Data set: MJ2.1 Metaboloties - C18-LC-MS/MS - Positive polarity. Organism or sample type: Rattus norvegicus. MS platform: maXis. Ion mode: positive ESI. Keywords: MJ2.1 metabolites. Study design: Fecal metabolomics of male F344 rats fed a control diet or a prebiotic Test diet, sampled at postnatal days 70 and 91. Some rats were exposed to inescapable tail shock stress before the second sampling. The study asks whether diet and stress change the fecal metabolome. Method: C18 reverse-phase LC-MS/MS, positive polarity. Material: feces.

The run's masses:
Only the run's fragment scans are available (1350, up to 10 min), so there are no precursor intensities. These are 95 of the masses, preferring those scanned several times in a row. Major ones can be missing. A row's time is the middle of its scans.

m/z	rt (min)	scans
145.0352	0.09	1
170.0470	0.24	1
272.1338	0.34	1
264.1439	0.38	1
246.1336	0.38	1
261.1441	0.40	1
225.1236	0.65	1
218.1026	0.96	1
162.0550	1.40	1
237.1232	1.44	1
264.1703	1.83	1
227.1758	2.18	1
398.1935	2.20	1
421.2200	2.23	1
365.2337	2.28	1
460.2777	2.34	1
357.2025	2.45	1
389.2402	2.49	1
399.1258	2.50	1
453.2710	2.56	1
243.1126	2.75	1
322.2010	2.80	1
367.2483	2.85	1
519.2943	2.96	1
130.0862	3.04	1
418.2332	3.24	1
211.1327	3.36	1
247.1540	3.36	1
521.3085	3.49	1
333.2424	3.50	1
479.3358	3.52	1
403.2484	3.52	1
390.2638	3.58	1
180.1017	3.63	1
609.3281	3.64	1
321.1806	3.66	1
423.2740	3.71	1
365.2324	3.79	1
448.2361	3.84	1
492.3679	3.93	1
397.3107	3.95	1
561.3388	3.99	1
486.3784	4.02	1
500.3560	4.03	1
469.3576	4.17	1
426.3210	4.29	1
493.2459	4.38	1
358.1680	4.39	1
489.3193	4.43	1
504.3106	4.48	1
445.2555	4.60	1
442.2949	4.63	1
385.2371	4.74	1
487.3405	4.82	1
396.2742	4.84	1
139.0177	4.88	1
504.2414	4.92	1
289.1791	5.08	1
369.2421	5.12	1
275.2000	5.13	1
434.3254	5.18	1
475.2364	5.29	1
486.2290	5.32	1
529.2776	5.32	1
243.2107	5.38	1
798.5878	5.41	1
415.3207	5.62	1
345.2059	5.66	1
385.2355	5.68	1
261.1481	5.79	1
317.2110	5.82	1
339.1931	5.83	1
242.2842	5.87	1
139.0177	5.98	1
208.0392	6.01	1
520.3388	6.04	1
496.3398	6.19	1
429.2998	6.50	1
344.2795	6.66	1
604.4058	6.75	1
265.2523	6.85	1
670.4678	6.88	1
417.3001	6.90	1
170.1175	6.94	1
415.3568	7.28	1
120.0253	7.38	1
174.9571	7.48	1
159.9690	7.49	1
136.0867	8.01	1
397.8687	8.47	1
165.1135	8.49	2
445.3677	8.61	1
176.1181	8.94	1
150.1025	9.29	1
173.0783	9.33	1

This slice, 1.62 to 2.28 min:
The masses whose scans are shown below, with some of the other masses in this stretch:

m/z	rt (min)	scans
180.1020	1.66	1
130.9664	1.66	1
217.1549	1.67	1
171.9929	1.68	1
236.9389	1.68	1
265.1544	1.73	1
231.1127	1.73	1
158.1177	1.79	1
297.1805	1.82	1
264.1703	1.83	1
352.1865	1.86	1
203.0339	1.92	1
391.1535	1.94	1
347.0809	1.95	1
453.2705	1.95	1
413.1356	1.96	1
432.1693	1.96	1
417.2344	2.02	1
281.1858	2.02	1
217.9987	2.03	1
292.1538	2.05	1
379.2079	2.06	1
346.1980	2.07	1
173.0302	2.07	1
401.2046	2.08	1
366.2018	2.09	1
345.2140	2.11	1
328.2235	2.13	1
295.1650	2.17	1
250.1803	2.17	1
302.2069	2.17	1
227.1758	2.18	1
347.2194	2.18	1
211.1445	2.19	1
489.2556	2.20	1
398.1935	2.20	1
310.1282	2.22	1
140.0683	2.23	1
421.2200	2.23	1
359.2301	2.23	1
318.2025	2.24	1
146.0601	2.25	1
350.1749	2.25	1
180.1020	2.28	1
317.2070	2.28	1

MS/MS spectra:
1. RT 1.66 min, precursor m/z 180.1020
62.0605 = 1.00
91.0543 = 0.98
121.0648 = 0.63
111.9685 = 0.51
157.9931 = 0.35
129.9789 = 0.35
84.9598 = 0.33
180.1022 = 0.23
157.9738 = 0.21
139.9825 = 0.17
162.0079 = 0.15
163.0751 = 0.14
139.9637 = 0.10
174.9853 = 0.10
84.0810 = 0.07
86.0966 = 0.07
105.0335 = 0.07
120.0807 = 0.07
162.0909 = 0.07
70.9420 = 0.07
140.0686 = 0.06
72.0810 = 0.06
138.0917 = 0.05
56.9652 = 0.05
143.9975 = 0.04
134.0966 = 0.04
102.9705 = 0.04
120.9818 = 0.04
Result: Likely formula C10H13NO2 ([M+H]+, ion C10H14NO2+).
Fragment ions:
62.0605 C2H8NO+ (C8H6O lost)
72.0810 C4H10N+ (C6H4O2 lost)
84.0810 C5H10N+ (C5H4O2 lost)
91.0543 C7H7+ (C3H7NO2 lost)
105.0335 C7H5O+ (C3H9NO lost)
120.0807 C8H10N+ (C2H4O2 lost)
121.0648 C8H9O+ (C2H5NO lost)
134.0966 C9H12N+ (CH2O2 lost)
138.0917 C8H12NO+ (C2H2O lost)
162.0909 C10H12NO+ (H2O lost)
163.0751 C10H11O2+ (NH3 lost)
180.1022 C10H14NO2+ precursor

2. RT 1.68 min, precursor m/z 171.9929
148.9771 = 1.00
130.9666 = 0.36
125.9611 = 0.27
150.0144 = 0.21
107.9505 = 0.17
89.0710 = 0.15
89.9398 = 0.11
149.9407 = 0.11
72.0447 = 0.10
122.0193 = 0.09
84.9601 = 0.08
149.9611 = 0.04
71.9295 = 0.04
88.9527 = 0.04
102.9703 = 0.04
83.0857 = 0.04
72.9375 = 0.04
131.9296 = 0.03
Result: Likely inorganic or metal-containing ion.

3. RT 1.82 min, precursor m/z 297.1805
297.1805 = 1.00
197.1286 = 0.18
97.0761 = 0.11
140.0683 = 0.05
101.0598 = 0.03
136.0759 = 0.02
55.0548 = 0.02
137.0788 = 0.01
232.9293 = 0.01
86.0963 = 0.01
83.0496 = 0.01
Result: Ion formula probably C15H25N2O4+. This scan alone may not settle the call.
Fragment ions:
55.0548 C4H7+
86.0963 C5H12N+
97.0761 C5H9N2+
101.0598 C5H9O2+ (C10H16N2O2 lost)
136.0759 C8H10NO+ (C7H15NO3 lost)
197.1286 C10H17N2O2+ (C5H8O2 lost)
297.1805 C15H25N2O4+ precursor

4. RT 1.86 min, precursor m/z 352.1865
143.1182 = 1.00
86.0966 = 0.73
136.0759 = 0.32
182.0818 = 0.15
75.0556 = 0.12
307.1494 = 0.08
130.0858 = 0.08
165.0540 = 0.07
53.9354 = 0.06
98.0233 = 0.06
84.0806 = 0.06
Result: Likely formula C17H25N3O5 ([M+H]+, ion C17H26N3O5+).
Possible structures for C17H25N3O5 [M+H]+ (probability):
Gly-Leu-Tyr, CC(C)CC(NC(=O)CN)C(=O)NC(Cc1ccc(O)cc1)C(=O)O, p=0.20
Gly-Ile-Tyr, CCC(C)C(NC(=O)CN)C(=O)NC(Cc1ccc(O)cc1)C(=O)O, p=0.12
none of these, p=0.68
Fragment ions:
75.0556 C2H7N2O+
84.0806 C5H10N+
86.0966 C5H12N+
98.0233 C4H4NO2+
130.0858 C6H12NO2+
136.0759 C8H10NO+
143.1182 C7H15N2O+
165.0540 C9H9O3+ (C8H17N3O2 lost)
182.0818 C9H12NO3+ (C8H14N2O2 lost)

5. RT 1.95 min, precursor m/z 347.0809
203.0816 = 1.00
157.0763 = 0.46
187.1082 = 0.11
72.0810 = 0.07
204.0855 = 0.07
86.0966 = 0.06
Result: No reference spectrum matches. Candidate ion formulas, none certain: C15H15N4O4S+, score 0.76. If right, neutral C15H14N4O4S, [M+H]+. Assuming C15H15N4O4S+: assigned ions: 203.0816 C11H11N2O2+, 157.0763 C10H9N2+.

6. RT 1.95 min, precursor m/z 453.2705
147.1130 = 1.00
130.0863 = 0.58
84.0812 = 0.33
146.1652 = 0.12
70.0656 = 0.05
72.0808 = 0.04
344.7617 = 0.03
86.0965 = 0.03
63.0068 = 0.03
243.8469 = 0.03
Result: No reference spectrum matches. Candidate ion formulas, none certain: C22H37N4O6+, score 0.27. Fragments with one fitting formula: 147.1130 C6H15N2O2+, 146.1652 C7H20N3+, 130.0863 C6H12NO2+, 84.0812 C5H10N+. Possible markers: 84.0812 (lysine or pipecolate immonium).

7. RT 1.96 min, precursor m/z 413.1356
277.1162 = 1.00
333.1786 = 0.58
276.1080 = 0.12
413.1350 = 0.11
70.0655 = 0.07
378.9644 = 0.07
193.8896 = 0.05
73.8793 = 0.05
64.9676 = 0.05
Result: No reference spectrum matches. Candidate ion formulas, none certain: C16H26N2NaO7S+, score 0.20. Mass differences fit SO3 to 333.1786. Fragments with one fitting formula: 70.0655 C4H8N+.

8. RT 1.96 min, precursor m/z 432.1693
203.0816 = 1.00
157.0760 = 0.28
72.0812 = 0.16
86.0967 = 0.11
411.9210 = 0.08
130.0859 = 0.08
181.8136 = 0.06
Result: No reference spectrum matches. Candidate ion formulas, none certain: C20H26N5O4S+, score 0.30. Fragments with one fitting formula: 157.0760 C10H9N2+, 86.0967 C5H12N+, 72.0812 C4H10N+.

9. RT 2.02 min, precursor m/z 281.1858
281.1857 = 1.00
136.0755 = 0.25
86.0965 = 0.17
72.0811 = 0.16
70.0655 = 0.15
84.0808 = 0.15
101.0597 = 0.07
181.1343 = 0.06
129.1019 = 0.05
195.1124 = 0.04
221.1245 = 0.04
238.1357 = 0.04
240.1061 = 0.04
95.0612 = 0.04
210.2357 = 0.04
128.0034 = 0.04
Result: Composition C15H25N2O3+; not identified further.
Fragment ions:
70.0655 C4H8N+
72.0811 C4H10N+
84.0808 C5H10N+ (C10H15NO3 lost)
86.0965 C5H12N+ (C10H13NO3 lost)
95.0612 C5H7N2+ (C10H18O3 lost)
101.0597 C5H9O2+ (C10H16N2O lost)
129.1019 C6H13N2O+ (C9H12O2 lost)
136.0755 C8H10NO+ (C7H15NO2 lost)
181.1343 C10H17N2O+ (C5H8O2 lost)
195.1124 C10H15N2O2+ (C5H10O lost)
281.1857 C15H25N2O3+ precursor

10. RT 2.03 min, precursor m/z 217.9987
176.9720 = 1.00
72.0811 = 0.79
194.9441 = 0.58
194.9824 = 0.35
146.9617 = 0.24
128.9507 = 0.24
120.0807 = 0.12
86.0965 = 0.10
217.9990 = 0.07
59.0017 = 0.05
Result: Likely inorganic or metal-containing ion.

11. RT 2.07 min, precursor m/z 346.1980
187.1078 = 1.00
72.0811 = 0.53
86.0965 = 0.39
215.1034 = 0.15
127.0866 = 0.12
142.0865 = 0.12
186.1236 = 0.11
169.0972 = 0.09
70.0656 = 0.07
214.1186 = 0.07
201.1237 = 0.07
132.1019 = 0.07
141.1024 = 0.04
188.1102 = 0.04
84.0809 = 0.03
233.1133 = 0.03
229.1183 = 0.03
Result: Tentatively Asp-Val-Leu, CC(C)CC(NC(=O)C(NC(=O)C(N)CC(=O)O)C(C)C)C(=O)O or a related isomer (C15H27N3O6, [M+H]+). Likely class: Polypeptides.
Possible structures for C15H27N3O6 [M+H]+ (probability):
Asp-Val-Leu, CC(C)CC(NC(=O)C(NC(=O)C(N)CC(=O)O)C(C)C)C(=O)O, p=0.29
Asp-Val-Ile, CCC(C)C(NC(=O)C(NC(=O)C(N)CC(=O)O)C(C)C)C(=O)O, p=0.12
none of these, p=0.59
Fragment ions:
70.0656 C4H8N+
72.0811 C4H10N+
86.0965 C5H12N+
127.0866 C6H11N2O+
132.1019 C6H14NO2+
141.1024 C7H13N2O+
142.0865 C7H12NO2+
169.0972 C8H13N2O2+ (C7H15NO4 lost)
186.1236 C8H16N3O2+ (C7H12O4 lost)
187.1078 C8H15N2O3+ (C7H13NO3 lost)
201.1237 C9H17N2O3+ (C6H11NO3 lost)
214.1186 C9H16N3O3+ (C6H12O3 lost)
215.1034 C9H15N2O4+ (C6H13NO2 lost)

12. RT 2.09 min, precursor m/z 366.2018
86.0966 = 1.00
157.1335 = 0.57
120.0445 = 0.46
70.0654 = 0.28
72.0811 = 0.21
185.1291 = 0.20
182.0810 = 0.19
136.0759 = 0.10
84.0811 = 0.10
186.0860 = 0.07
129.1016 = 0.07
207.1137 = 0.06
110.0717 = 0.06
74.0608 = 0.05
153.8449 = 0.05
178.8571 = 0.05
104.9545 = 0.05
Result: Likely formula C18H27N3O5 ([M+H]+, ion C18H28N3O5+). Likely class: Polypeptides.
Possible structures for C18H27N3O5 [M+H]+ (probability):
Ile-Ala-Tyr, CCC(C)C(N)C(=O)NC(C)C(=O)NC(Cc1ccc(O)cc1)C(=O)O, p=0.17
Ala-Ile-Tyr, CCC(C)C(NC(=O)C(C)N)C(=O)NC(Cc1ccc(O)cc1)C(=O)O, p=0.10
Leu-Ala-Tyr, CC(C)CC(N)C(=O)NC(C)C(=O)NC(Cc1ccc(O)cc1)C(=O)O, p=0.06
none of these, p=0.67
Fragment ions:
70.0654 C4H8N+
72.0811 C4H10N+
74.0608 C3H8NO+
84.0811 C5H10N+
86.0966 C5H12N+
110.0717 C5H8N3+
120.0445 C7H6NO+
129.1016 C6H13N2O+
136.0759 C8H10NO+
157.1335 C8H17N2O+
182.0810 C9H12NO3+ (C9H16N2O2 lost)
185.1291 C9H17N2O2+ (C9H11NO3 lost)
207.1137 C11H15N2O2+ (C7H13NO3 lost)

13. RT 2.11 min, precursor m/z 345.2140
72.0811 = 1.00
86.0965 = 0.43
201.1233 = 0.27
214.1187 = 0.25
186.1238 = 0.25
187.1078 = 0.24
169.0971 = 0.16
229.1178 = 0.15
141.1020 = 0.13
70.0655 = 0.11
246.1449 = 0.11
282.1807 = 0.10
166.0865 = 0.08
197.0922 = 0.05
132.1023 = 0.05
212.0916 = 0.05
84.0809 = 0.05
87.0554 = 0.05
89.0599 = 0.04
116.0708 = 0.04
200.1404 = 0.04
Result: Likely formula C15H28N4O5 ([M+H]+, ion C15H29N4O5+).
Possible structures for C15H28N4O5 [M+H]+ (probability):
Val-Asn-Ile, CCC(C)C(NC(=O)C(CC(N)=O)NC(=O)C(N)C(C)C)C(=O)O, p=0.19
Val-Asn-Leu, CC(C)CC(NC(=O)C(CC(N)=O)NC(=O)C(N)C(C)C)C(=O)O, p=0.05
none of these, p=0.76
Fragment ions:
70.0655 C4H8N+
72.0811 C4H10N+
84.0809 C5H10N+
86.0965 C5H12N+
87.0554 C3H7N2O+
132.1023 C6H14NO2+
141.1020 C7H13N2O+
166.0865 C9H12NO2+ (C6H17N3O3 lost)
169.0971 C8H13N2O2+ (C7H16N2O3 lost)
186.1238 C8H16N3O2+ (C7H13NO3 lost)
187.1078 C8H15N2O3+ (C7H14N2O2 lost)
197.0922 C9H13N2O3+ (C6H16N2O2 lost)
201.1233 C9H17N2O3+ (C6H12N2O2 lost)
212.0916 C10H14NO4+ (C5H15N3O lost)
214.1187 C9H16N3O3+ (C6H13NO2 lost)
229.1178 C10H17N2O4+ (C5H12N2O lost)
246.1449 C10H20N3O4+ (C5H9NO lost)
282.1807 C14H24N3O3+ (CH5NO2 lost)

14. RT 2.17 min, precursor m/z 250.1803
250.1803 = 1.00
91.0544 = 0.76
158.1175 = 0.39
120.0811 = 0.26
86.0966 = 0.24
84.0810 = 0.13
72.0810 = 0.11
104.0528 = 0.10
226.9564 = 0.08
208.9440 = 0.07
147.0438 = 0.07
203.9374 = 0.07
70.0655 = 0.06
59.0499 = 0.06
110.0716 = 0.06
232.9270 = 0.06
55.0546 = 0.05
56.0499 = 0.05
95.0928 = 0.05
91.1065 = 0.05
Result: Likely formula C15H23NO2 ([M+H]+, ion C15H24NO2+). This scan alone may not settle the call.
Fragment ions:
55.0546 C4H7+ (C11H17NO2 lost)
56.0499 C3H6N+ (C12H18O2 lost)
59.0499 C3H7O+ (C12H17NO lost)
70.0655 C4H8N+ (C11H16O2 lost)
72.0810 C4H10N+ (C11H14O2 lost)
84.0810 C5H10N+ (C10H14O2 lost)
86.0966 C5H12N+ (C10H12O2 lost)
91.0544 C7H7+ (C8H17NO2 lost)
120.0811 C8H10N+ (C7H14O2 lost)
158.1175 C8H16NO2+ (C7H8 lost)
250.1803 C15H24NO2+ precursor

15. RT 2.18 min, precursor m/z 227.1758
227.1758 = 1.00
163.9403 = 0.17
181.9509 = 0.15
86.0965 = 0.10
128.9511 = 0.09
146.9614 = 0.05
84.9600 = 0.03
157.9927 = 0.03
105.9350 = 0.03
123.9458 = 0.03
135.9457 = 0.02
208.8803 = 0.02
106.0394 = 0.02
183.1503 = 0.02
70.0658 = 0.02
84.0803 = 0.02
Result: Ion formula probably C12H23N2O2+. This scan alone may not settle the call.

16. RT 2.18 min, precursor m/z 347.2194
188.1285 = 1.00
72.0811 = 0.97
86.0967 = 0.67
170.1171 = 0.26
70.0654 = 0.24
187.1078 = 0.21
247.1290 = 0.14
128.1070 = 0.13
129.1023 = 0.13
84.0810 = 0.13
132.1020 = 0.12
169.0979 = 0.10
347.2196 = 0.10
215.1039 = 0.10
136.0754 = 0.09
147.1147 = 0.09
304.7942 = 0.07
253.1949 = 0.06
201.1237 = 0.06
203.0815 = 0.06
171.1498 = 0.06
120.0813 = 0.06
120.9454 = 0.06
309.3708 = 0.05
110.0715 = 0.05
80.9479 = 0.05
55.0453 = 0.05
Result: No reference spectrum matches. Formula: undetermined. Fragments with one fitting formula: 171.1498 C9H19N2O+, 132.1020 C6H14NO2+, 129.1023 C6H13N2O+, 128.1070 C7H14NO+, 120.0813 C8H10N+, 86.0967 C5H12N+, 84.0810 C5H10N+, 72.0811 C4H10N+, 70.0654 C4H8N+. Possible markers: 86.0967 (leucine or isoleucine immonium), 70.0654 (proline immonium).

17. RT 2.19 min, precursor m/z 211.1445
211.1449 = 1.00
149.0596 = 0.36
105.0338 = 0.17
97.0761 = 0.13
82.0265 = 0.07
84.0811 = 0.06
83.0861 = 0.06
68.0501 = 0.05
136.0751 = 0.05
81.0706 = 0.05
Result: Likely formula C11H18N2O2 ([M+H]+, ion C11H19N2O2+).
Fragment ions:
68.0501 C4H6N+ (C7H13NO2 lost)
81.0706 C6H9+ (C5H10N2O2 lost)
83.0861 C6H11+ (C5H8N2O2 lost)
84.0811 C5H10N+ (C6H9NO2 lost)
97.0761 C5H9N2+ (C6H10O2 lost)
105.0338 C7H5O+
136.0751 C8H10NO+ (C3H9NO lost)
211.1449 C11H19N2O2+ precursor

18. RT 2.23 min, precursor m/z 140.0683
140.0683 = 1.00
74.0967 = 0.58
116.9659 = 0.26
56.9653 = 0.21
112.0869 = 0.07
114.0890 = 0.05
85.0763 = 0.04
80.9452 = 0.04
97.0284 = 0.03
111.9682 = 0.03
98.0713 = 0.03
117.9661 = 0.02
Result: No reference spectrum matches. Formula: undetermined.

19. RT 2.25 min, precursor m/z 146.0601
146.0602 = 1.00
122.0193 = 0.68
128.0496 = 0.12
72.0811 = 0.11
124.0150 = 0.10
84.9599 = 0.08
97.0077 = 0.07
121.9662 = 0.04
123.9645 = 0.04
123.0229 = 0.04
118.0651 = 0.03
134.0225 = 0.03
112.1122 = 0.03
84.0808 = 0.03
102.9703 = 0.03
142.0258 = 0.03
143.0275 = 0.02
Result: Composition C9H8NO+; not identified further.

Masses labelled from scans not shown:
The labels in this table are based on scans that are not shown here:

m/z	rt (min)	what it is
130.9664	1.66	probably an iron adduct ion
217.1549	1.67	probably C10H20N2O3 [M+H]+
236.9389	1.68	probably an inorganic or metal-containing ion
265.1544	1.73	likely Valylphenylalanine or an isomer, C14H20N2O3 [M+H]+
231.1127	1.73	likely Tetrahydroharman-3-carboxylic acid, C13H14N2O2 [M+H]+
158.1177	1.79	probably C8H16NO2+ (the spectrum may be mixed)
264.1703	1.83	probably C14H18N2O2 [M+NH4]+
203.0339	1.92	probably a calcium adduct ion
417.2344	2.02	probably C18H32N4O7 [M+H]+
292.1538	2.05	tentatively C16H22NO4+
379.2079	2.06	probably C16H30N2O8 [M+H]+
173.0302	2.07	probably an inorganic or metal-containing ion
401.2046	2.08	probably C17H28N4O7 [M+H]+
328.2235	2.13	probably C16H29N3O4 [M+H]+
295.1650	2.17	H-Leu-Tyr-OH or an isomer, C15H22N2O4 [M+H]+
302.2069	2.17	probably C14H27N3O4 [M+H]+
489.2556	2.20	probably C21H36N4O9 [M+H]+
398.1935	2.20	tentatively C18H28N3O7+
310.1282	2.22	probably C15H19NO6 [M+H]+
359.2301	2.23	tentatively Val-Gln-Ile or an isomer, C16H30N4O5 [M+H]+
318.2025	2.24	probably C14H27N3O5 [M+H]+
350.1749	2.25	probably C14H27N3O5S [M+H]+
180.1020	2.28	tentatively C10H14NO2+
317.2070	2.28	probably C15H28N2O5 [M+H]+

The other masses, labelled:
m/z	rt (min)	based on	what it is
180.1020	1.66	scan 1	probably C10H13NO2 [M+H]+
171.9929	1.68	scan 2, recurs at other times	probably an inorganic or metal-containing ion (perhaps background, or a peak's tail)
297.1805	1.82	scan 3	tentatively C15H25N2O4+
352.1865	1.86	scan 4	probably C17H25N3O5 [M+H]+
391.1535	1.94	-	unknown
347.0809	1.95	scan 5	unknown
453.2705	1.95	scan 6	unknown
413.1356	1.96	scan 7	unknown
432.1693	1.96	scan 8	unknown
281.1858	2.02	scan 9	C15H25N2O3+
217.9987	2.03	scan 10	probably an inorganic or metal-containing ion
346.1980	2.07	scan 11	tentatively Asp-Val-Leu or an isomer, C15H27N3O6 [M+H]+
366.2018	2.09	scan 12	probably C18H27N3O5 [M+H]+
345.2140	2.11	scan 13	probably C15H28N4O5 [M+H]+
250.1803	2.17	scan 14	probably C15H23NO2 [M+H]+
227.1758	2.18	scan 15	tentatively C12H23N2O2+
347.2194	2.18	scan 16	unknown
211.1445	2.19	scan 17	probably C11H18N2O2 [M+H]+
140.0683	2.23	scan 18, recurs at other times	unknown (perhaps background, or a peak's tail)
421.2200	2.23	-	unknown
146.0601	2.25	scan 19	probably C9H8NO+